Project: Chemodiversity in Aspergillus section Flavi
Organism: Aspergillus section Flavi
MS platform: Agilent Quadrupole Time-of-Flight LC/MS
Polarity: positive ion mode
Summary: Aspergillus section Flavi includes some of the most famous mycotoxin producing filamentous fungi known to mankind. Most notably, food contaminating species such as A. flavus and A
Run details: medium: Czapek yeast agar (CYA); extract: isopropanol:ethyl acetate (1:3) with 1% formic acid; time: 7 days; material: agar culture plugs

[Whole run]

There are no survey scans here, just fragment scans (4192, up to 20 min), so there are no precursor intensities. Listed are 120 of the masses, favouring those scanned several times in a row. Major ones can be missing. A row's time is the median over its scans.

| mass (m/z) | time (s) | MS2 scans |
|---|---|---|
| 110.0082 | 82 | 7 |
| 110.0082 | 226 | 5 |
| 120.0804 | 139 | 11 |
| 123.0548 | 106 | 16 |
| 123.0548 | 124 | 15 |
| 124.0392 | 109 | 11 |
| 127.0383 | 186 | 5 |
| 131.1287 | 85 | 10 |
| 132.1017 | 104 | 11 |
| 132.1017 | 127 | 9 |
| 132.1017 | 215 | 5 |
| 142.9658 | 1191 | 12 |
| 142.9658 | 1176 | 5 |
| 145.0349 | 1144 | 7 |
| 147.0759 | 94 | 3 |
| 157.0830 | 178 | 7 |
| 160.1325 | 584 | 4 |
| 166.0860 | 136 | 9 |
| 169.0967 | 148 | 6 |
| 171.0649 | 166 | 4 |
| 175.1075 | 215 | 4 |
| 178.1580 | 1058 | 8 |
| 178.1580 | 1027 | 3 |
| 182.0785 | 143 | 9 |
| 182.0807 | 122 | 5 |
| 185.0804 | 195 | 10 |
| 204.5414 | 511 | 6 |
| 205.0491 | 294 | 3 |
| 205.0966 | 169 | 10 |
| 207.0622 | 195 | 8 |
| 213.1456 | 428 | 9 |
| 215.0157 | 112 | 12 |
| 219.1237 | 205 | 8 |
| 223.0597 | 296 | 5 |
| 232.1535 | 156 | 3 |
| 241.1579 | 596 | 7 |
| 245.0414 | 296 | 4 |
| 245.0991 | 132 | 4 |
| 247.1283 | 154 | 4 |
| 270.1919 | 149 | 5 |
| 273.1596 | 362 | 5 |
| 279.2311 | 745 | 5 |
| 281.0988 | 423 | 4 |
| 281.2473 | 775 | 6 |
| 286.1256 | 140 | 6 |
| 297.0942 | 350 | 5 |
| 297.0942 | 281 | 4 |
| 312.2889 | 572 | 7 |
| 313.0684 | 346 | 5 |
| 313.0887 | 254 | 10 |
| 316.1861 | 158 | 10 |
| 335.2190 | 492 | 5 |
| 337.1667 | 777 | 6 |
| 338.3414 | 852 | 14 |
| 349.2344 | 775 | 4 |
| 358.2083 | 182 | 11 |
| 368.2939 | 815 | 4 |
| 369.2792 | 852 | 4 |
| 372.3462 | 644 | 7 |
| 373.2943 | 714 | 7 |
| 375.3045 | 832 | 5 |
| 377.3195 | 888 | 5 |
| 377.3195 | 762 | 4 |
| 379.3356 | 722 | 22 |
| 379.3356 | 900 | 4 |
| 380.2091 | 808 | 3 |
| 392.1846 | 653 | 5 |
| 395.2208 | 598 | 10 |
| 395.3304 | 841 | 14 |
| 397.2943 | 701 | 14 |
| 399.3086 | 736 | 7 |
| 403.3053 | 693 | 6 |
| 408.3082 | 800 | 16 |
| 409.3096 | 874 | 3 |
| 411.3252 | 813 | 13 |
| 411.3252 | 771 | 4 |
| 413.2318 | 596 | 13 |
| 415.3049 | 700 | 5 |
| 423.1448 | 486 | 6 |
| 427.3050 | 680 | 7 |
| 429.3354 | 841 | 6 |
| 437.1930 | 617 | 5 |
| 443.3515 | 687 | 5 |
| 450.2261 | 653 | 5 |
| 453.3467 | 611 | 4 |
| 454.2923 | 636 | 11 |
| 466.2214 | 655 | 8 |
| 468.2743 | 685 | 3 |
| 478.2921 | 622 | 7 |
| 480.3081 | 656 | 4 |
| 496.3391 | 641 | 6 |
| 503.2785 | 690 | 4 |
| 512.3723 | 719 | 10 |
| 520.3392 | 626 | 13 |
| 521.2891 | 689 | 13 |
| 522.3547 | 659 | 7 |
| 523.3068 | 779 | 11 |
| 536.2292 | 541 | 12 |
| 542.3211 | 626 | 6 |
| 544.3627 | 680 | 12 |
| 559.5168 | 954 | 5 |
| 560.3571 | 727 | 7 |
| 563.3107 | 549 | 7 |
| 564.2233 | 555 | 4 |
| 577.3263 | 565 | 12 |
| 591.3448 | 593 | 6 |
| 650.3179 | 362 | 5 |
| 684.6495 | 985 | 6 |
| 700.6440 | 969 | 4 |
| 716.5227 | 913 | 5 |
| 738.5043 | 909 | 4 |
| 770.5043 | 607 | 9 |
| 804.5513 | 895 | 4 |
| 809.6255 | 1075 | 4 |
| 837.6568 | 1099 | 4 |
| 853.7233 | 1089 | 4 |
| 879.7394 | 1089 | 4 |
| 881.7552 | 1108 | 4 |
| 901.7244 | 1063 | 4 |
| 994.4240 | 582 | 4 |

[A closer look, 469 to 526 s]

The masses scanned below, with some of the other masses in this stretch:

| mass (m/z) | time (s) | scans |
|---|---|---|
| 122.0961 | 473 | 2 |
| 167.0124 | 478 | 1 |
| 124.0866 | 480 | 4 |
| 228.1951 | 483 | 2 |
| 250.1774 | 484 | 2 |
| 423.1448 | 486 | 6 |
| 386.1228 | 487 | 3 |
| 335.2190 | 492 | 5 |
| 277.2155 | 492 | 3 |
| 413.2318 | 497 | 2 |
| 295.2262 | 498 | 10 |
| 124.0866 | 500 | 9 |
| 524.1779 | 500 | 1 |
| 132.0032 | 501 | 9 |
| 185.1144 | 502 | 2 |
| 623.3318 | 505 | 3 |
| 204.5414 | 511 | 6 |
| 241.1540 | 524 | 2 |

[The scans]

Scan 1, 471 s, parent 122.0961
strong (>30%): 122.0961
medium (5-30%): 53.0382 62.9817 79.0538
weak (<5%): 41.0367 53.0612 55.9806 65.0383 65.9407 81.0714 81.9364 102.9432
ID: Composition C8H12N+; not identified further.
Peak formulas, by exact mass:
  53.0382 C4H5+ loss of C4H7N
  65.0383 C5H5+ loss of C3H7N
  79.0538 C6H7+ loss of C2H5N
  122.0961 precursor

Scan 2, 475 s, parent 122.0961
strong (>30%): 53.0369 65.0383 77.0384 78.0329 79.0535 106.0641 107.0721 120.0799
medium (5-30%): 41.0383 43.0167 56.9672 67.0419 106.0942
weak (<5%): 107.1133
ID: Composition C8H12N+; not identified further.
Peak formulas, by exact mass:
  41.0383 C3H5+ loss of C5H7N
  65.0383 C5H5+ loss of C3H7N
  77.0384 C6H5+ loss of C2H7N
  78.0329 C5H4N+ loss of C3H8
  79.0535 C6H7+ loss of C2H5N
  106.0641 C7H8N+ loss of CH4
  107.0721 C7H9N+•

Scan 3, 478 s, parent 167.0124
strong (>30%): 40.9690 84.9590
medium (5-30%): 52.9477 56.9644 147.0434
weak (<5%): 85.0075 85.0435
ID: Reads as inorganic or metal-containing ion.

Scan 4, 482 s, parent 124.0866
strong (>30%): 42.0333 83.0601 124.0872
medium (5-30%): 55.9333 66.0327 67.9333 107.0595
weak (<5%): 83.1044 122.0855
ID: Composition C6H10N3+; not identified further.
Peak formulas, by exact mass:
  42.0333 C2H4N+ loss of C4H6N2
  83.0601 C4H7N2+ loss of C2H3N
  107.0595 C6H7N2+ loss of NH3

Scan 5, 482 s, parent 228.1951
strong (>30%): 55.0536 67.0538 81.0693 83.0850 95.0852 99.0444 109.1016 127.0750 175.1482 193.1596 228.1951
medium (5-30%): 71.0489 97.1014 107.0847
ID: Composition C13H26NO2+; not identified further.
Peak formulas, by exact mass:
  55.0536 C4H7+
  67.0538 C5H7+
  71.0489 C4H7O+
  81.0693 C6H9+
  83.0850 C6H11+
  95.0852 C7H11+
  97.1014 C7H13+
  99.0444 C5H7O2+
  107.0847 C8H11+
  109.1016 C8H13+
  127.0750 C7H11O2+
  175.1482 C13H19+ loss of 2 H2O + NH3
  228.1951 precursor

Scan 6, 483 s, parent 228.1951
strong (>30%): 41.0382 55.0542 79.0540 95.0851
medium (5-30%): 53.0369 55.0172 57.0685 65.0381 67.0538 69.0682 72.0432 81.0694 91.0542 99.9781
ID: Likely formula C13H25NO2 ([M+H]+, ion C13H26NO2+).
Peak formulas, by exact mass:
  41.0382 C3H5+
  55.0172 C3H3O+
  55.0542 C4H7+
  65.0381 C5H5+
  67.0538 C5H7+
  72.0432 C3H6NO+
  79.0540 C6H7+
  81.0694 C6H9+
  91.0542 C7H7+
  95.0851 C7H11+
Structure candidates for C13H25NO2 [M+H]+, most likely first:
  0.12 13-oxotridecanamide, NC(=O)CCCCCCCCCCCC=O
  0.06 12-oxotridecanamide, CC(=O)CCCCCCCCCCC(N)=O
  0.82 other

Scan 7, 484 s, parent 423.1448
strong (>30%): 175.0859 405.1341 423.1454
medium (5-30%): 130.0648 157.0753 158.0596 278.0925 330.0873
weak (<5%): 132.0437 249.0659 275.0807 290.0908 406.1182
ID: Likely formula C25H18N4O3 ([M+H]+, ion C25H19N4O3+).
Peak formulas, by exact mass:
  130.0648 C9H8N+
  157.0753 C10H9N2+
  158.0596 C10H8NO+
  175.0859 C10H11N2O+
  249.0659 C15H9N2O2+
  278.0925 C16H12N3O2+
  330.0873 C19H12N3O3+ loss of C6H7N
  405.1341 C25H17N4O2+ loss of H2O
  423.1454 precursor
Structure candidates for C25H18N4O3 [M+H]+, most likely first:
  0.44 Asperlicin E, O=C1c2ccccc2-n2c(nc3ccccc3c2=O)C2CC3(O)c4ccccc4NC3N12
  0.12 O=C1NC(CC23OC2Nc2ccccc23)c2nc3ccccc3c(=O)n2-c2ccccc21
  0.44 other

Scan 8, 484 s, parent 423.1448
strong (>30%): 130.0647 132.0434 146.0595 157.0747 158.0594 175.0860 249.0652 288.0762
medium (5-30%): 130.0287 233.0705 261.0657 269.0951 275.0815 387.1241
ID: Likely formula C25H18N4O3 ([M+H]+, ion C25H19N4O3+).
Peak formulas, by exact mass:
  130.0647 C9H8N+
  132.0434 C8H6NO+
  146.0595 C9H8NO+
  157.0747 C10H9N2+
  158.0594 C10H8NO+
  175.0860 C10H11N2O+
  233.0705 C15H9N2O+
  249.0652 C15H9N2O2+
  261.0657 C16H9N2O2+
  269.0951 C20H13O+
  275.0815 C17H11N2O2+
  288.0762 C17H10N3O2+
  387.1241 C25H15N4O+ loss of 2 H2O
Structure candidates for C25H18N4O3 [M+H]+, most likely first:
  0.39 Asperlicin E, O=C1c2ccccc2-n2c(nc3ccccc3c2=O)C2CC3(O)c4ccccc4NC3N12
  0.19 O=C1NC(CC23OC2Nc2ccccc23)c2nc3ccccc3c(=O)n2-c2ccccc21
  0.42 other

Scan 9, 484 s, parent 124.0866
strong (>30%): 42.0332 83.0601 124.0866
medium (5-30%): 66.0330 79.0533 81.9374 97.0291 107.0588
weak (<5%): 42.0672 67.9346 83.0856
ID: Composition C6H10N3+; not identified further.
Peak formulas, by exact mass:
  42.0332 C2H4N+ loss of C4H6N2
  66.0330 C4H4N+ loss of C2H6N2
  83.0601 C4H7N2+ loss of C2H3N
  124.0866 precursor

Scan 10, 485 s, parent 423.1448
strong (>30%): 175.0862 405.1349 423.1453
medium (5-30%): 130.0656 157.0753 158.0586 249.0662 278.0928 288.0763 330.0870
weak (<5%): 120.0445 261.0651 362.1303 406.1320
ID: Likely formula C25H18N4O3 ([M+H]+, ion C25H19N4O3+).
Peak formulas, by exact mass:
  130.0656 C9H8N+
  157.0753 C10H9N2+
  175.0862 C10H11N2O+
  249.0662 C15H9N2O2+
  261.0651 C16H9N2O2+
  288.0763 C17H10N3O2+
  330.0870 C19H12N3O3+ loss of C6H7N
  405.1349 C25H17N4O2+ loss of H2O
  423.1453 precursor
Structure candidates for C25H18N4O3 [M+H]+, most likely first:
  0.44 Asperlicin E, O=C1c2ccccc2-n2c(nc3ccccc3c2=O)C2CC3(O)c4ccccc4NC3N12
  0.12 O=C1NC(CC23OC2Nc2ccccc23)c2nc3ccccc3c(=O)n2-c2ccccc21
  0.44 other

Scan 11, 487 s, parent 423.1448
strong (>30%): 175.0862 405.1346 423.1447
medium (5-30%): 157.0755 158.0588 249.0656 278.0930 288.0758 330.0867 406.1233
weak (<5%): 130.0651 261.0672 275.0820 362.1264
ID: Likely formula C25H18N4O3 ([M+H]+, ion C25H19N4O3+).
Peak formulas, by exact mass:
  157.0755 C10H9N2+
  158.0588 C10H8NO+
  175.0862 C10H11N2O+
  249.0656 C15H9N2O2+
  288.0758 C17H10N3O2+
  330.0867 C19H12N3O3+ loss of C6H7N
  362.1264 C24H16N3O+ loss of CH3NO2
  405.1346 C25H17N4O2+ loss of H2O
  423.1447 precursor
Structure candidates for C25H18N4O3 [M+H]+, most likely first:
  0.44 Asperlicin E, O=C1c2ccccc2-n2c(nc3ccccc3c2=O)C2CC3(O)c4ccccc4NC3N12
  0.12 O=C1NC(CC23OC2Nc2ccccc23)c2nc3ccccc3c(=O)n2-c2ccccc21
  0.44 other

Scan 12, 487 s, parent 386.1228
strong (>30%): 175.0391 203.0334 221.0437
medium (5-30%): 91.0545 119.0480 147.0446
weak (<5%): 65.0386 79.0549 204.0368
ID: Ion formula probably C20H20NO7+.
Peak formulas, by exact mass:
  91.0545 C7H7+
  119.0480 C8H7O+
  147.0446 C9H7O2+
  175.0391 C10H7O3+
  203.0334 C11H7O4+
  221.0437 C11H9O5+

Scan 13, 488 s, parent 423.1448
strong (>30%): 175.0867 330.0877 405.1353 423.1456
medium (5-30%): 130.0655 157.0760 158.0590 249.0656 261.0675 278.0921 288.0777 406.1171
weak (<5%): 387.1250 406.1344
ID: Likely formula C25H18N4O3 ([M+H]+, ion C25H19N4O3+).
Peak formulas, by exact mass:
  130.0655 C9H8N+
  157.0760 C10H9N2+
  158.0590 C10H8NO+
  175.0867 C10H11N2O+
  249.0656 C15H9N2O2+
  278.0921 C16H12N3O2+
  330.0877 C19H12N3O3+ loss of C6H7N
  405.1353 C25H17N4O2+ loss of H2O
  406.1171 C25H16N3O3+ loss of NH3
  423.1456 precursor
Structure candidates for C25H18N4O3 [M+H]+, most likely first:
  0.44 Asperlicin E, O=C1c2ccccc2-n2c(nc3ccccc3c2=O)C2CC3(O)c4ccccc4NC3N12
  0.12 O=C1NC(CC23OC2Nc2ccccc23)c2nc3ccccc3c(=O)n2-c2ccccc21
  0.44 other

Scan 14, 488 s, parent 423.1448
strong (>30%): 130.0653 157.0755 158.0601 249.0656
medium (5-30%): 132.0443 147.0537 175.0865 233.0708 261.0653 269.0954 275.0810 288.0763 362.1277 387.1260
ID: Likely formula C25H18N4O3 ([M+H]+, ion C25H19N4O3+).
Peak formulas, by exact mass:
  130.0653 C9H8N+
  132.0443 C8H6NO+
  157.0755 C10H9N2+
  158.0601 C10H8NO+
  175.0865 C10H11N2O+
  233.0708 C15H9N2O+
  249.0656 C15H9N2O2+
  261.0653 C16H9N2O2+
  269.0954 C20H13O+
  275.0810 C17H11N2O2+
  288.0763 C17H10N3O2+
  362.1277 C24H16N3O+ loss of CH3NO2
Structure candidates for C25H18N4O3 [M+H]+, most likely first:
  0.39 Asperlicin E, O=C1c2ccccc2-n2c(nc3ccccc3c2=O)C2CC3(O)c4ccccc4NC3N12
  0.19 O=C1NC(CC23OC2Nc2ccccc23)c2nc3ccccc3c(=O)n2-c2ccccc21
  0.42 other

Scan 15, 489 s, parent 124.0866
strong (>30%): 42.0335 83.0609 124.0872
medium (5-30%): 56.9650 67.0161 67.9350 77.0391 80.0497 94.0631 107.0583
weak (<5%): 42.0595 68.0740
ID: Composition C6H10N3+; not identified further.
Peak formulas, by exact mass:
  42.0335 C2H4N+ loss of C4H6N2
  80.0497 C5H6N+ loss of CH4N2
  83.0609 C4H7N2+ loss of C2H3N
  124.0872 precursor

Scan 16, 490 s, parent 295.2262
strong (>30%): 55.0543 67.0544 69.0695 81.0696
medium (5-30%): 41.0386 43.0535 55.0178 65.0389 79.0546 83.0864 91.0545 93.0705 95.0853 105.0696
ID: Likely formula C18H30O3 ([M+H]+, ion C18H31O3+).
Peak formulas, by exact mass:
  41.0386 C3H5+
  43.0535 C3H7+
  55.0178 C3H3O+
  55.0543 C4H7+
  65.0389 C5H5+
  67.0544 C5H7+
  69.0695 C5H9+
  79.0546 C6H7+
  81.0696 C6H9+
  91.0545 C7H7+
  93.0705 C7H9+
  95.0853 C7H11+
  105.0696 C8H9+

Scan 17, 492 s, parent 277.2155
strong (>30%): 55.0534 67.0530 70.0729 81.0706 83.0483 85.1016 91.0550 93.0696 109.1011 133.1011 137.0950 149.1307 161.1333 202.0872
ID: Composition C18H29O2+; not identified further.
Peak formulas, by exact mass:
  55.0534 C4H7+
  81.0706 C6H9+
  83.0483 C5H7O+
  85.1016 C6H13+
  91.0550 C7H7+
  93.0696 C7H9+
  109.1011 C8H13+
  133.1011 C10H13+
  137.0950 C9H13O+

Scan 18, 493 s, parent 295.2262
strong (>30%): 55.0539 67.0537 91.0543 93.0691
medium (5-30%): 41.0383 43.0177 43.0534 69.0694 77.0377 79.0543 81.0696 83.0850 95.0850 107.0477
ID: Composition C18H31O3+; not identified further.
Peak formulas, by exact mass:
  41.0383 C3H5+
  43.0177 C2H3O+
  43.0534 C3H7+
  55.0539 C4H7+
  67.0537 C5H7+
  69.0694 C5H9+
  77.0377 C6H5+
  79.0543 C6H7+
  81.0696 C6H9+
  83.0850 C6H11+
  91.0543 C7H7+
  93.0691 C7H9+
  95.0850 C7H11+

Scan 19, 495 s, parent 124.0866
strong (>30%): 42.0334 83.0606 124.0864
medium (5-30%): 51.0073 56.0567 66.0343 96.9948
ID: Composition C6H10N3+; not identified further.
Peak formulas, by exact mass:
  42.0334 C2H4N+ loss of C4H6N2
  66.0343 C4H4N+ loss of C2H6N2
  83.0606 C4H7N2+ loss of C2H3N
  124.0864 precursor

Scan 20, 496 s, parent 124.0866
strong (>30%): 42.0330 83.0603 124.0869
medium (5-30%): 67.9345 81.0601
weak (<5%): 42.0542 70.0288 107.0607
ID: Composition C6H10N3+; not identified further.
Peak formulas, by exact mass:
  42.0330 C2H4N+ loss of C4H6N2
  83.0603 C4H7N2+ loss of C2H3N
  124.0869 precursor

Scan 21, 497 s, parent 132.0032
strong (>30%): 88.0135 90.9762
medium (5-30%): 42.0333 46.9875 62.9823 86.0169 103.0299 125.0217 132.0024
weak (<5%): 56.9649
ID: Reads as inorganic or metal-containing ion. This scan alone may not settle the call.

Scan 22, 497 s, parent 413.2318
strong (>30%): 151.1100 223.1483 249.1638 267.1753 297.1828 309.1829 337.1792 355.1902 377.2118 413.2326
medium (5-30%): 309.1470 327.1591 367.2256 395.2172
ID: Composition C25H33O5+; not identified further.
Peak formulas, by exact mass:
  223.1483 C17H19+
  249.1638 C19H21+
  309.1470 C20H21O3+
  309.1829 C21H25O2+
  327.1591 C20H23O4+ loss of C5H10O
  337.1792 C22H25O3+ loss of C3H8O2
  355.1902 C22H27O4+ loss of C3H6O
  367.2256 C24H31O3+ loss of CH2O2
  377.2118 C25H29O3+ loss of 2 H2O
  413.2326 precursor
Structure candidates for C25H32O5 [M+H]+, most likely first:
  0.23 Hamigerone, CC(=O)CC1=C(C)C=C2CC(C)C(=O)C(C)C2C1C=C(C)C1OC1(C)C=CC(=O)O
  0.03 CCc1cc(C)cc(CC)c1C1=C(OC(C)=O)C2CC3(COC(C)(C)O3)CC2C1=O
  0.74 other

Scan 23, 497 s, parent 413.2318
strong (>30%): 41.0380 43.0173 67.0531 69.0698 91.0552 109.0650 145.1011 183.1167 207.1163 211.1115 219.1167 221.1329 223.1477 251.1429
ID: Ion formula probably C25H33O5+.
Peak formulas, by exact mass:
  41.0380 C3H5+
  43.0173 C2H3O+
  67.0531 C5H7+
  69.0698 C5H9+
  109.0650 C7H9O+
  145.1011 C11H13+
  183.1167 C14H15+
  207.1163 C16H15+
  211.1115 C15H15O+
  219.1167 C17H15+
  221.1329 C17H17+
  223.1477 C17H19+
  251.1429 C18H19O+
Structure candidates for C25H32O5 [M+H]+, most likely first:
  0.14 3beta,21-Dihydroxy-pregna-5,7,9(11)-trien-20-one diacetate, CC(=O)OCC(=O)C1CCC2C3=CC=C4CC(OC(C)=O)CCC4(C)C3=CCC12C
  0.86 other

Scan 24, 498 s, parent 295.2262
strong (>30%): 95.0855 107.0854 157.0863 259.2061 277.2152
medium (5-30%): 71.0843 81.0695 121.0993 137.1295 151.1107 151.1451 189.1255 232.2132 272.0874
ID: Composition C18H31O3+; not identified further.
Peak formulas, by exact mass:
  81.0695 C6H9+
  95.0855 C7H11+
  107.0854 C8H11+
  151.1107 C10H15O+
  157.0863 C8H13O3+
  259.2061 C18H27O+ loss of 2 H2O
  277.2152 C18H29O2+ loss of H2O

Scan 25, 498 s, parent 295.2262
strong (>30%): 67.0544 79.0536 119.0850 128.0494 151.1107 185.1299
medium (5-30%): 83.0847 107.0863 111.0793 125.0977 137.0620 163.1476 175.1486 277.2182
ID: Composition C18H31O3+; not identified further.
Peak formulas, by exact mass:
  67.0544 C5H7+
  79.0536 C6H7+
  83.0847 C6H11+
  111.0793 C7H11O+
  119.0850 C9H11+
  151.1107 C10H15O+
  163.1476 C12H19+
  175.1486 C13H19+

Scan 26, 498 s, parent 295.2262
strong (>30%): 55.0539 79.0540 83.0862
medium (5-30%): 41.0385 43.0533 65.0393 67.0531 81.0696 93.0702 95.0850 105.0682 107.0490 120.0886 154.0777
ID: Likely formula C18H30O3 ([M+H]+, ion C18H31O3+).
Peak formulas, by exact mass:
  41.0385 C3H5+
  43.0533 C3H7+
  55.0539 C4H7+
  65.0393 C5H5+
  67.0531 C5H7+
  79.0540 C6H7+
  81.0696 C6H9+
  83.0862 C6H11+
  93.0702 C7H9+
  95.0850 C7H11+
  107.0490 C7H7O+

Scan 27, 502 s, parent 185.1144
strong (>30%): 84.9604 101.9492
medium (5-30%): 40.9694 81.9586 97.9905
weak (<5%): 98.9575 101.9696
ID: Reads as inorganic or metal-containing ion. This scan alone may not settle the call.

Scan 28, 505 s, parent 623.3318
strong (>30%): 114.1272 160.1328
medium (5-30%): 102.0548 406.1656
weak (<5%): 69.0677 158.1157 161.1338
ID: Fragments with one fitting formula: 160.1328 C8H18NO2+, 114.1272 C7H16N+, 102.0548 C4H8NO2+.

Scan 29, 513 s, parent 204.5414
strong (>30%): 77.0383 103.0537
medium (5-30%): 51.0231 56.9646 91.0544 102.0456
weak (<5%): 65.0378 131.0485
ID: Not annotated.

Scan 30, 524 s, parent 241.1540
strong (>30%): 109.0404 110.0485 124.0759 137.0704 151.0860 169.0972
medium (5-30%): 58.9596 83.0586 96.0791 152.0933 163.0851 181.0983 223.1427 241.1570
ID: Likely formula C12H20N2O3 ([M+H]+, ion C12H21N2O3+). Class: Diazines.
Peak formulas, by exact mass:
  109.0404 C5H5N2O+
  124.0759 C7H10NO+
  137.0704 C7H9N2O+
  151.0860 C8H11N2O+ loss of C4H10O2
  152.0933 C8H12N2O+•
  169.0972 C8H13N2O2+ loss of C4H8O
  223.1427 C12H19N2O2+ loss of H2O
  241.1570 precursor
Structure candidates for C12H20N2O3 [M+H]+, most likely first:
  0.19 Neohydroxyaspergillic Acid, CC(C)Cc1ncc(C(O)C(C)C)n(O)c1=O
  0.16 CCC(C)(O)c1cnc(CC(C)C)c(=O)n1O
  0.65 other

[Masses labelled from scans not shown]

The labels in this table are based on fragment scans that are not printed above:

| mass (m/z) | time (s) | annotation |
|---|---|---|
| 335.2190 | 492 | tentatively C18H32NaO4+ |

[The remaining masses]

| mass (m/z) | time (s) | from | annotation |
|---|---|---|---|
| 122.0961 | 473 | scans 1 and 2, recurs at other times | C8H12N+ (perhaps background, or a peak's tail) |
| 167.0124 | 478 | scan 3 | probably an inorganic or metal-containing ion |
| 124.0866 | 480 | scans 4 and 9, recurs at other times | C6H10N3+ (perhaps background, or a peak's tail) |
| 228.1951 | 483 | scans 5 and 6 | probably C13H25NO2 [M+H]+ |
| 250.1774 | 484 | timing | probably [M+Na]+ of the molecule that gives 228.1951 (C13H25NO2) |
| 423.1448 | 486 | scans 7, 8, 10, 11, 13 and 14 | probably C25H18N4O3 [M+H]+ |
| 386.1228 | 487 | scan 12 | tentatively C20H20NO7+ |
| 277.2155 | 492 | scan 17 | C18H29O2+ |
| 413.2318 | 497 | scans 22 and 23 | C25H33O5+ |
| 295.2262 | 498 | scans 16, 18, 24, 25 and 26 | probably C18H30O3 [M+H]+ |
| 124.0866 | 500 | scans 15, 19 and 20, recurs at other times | C6H10N3+ (perhaps background, or a peak's tail) |
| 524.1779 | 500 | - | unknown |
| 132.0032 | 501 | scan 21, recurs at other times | probably an inorganic or metal-containing ion (perhaps background, or a peak's tail) |
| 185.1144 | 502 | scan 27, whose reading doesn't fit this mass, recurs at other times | unknown (perhaps background, or a peak's tail) |
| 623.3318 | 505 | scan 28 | unknown |
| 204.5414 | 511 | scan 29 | unknown |
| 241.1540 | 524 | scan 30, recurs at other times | probably C12H20N2O3 [M+H]+ (perhaps background, or a peak's tail) |

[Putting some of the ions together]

- At 483 s, 2 masses probably come from one molecule, C13H25NO2: 228.1951 [M+H]+ and 250.1774 [M+Na]+.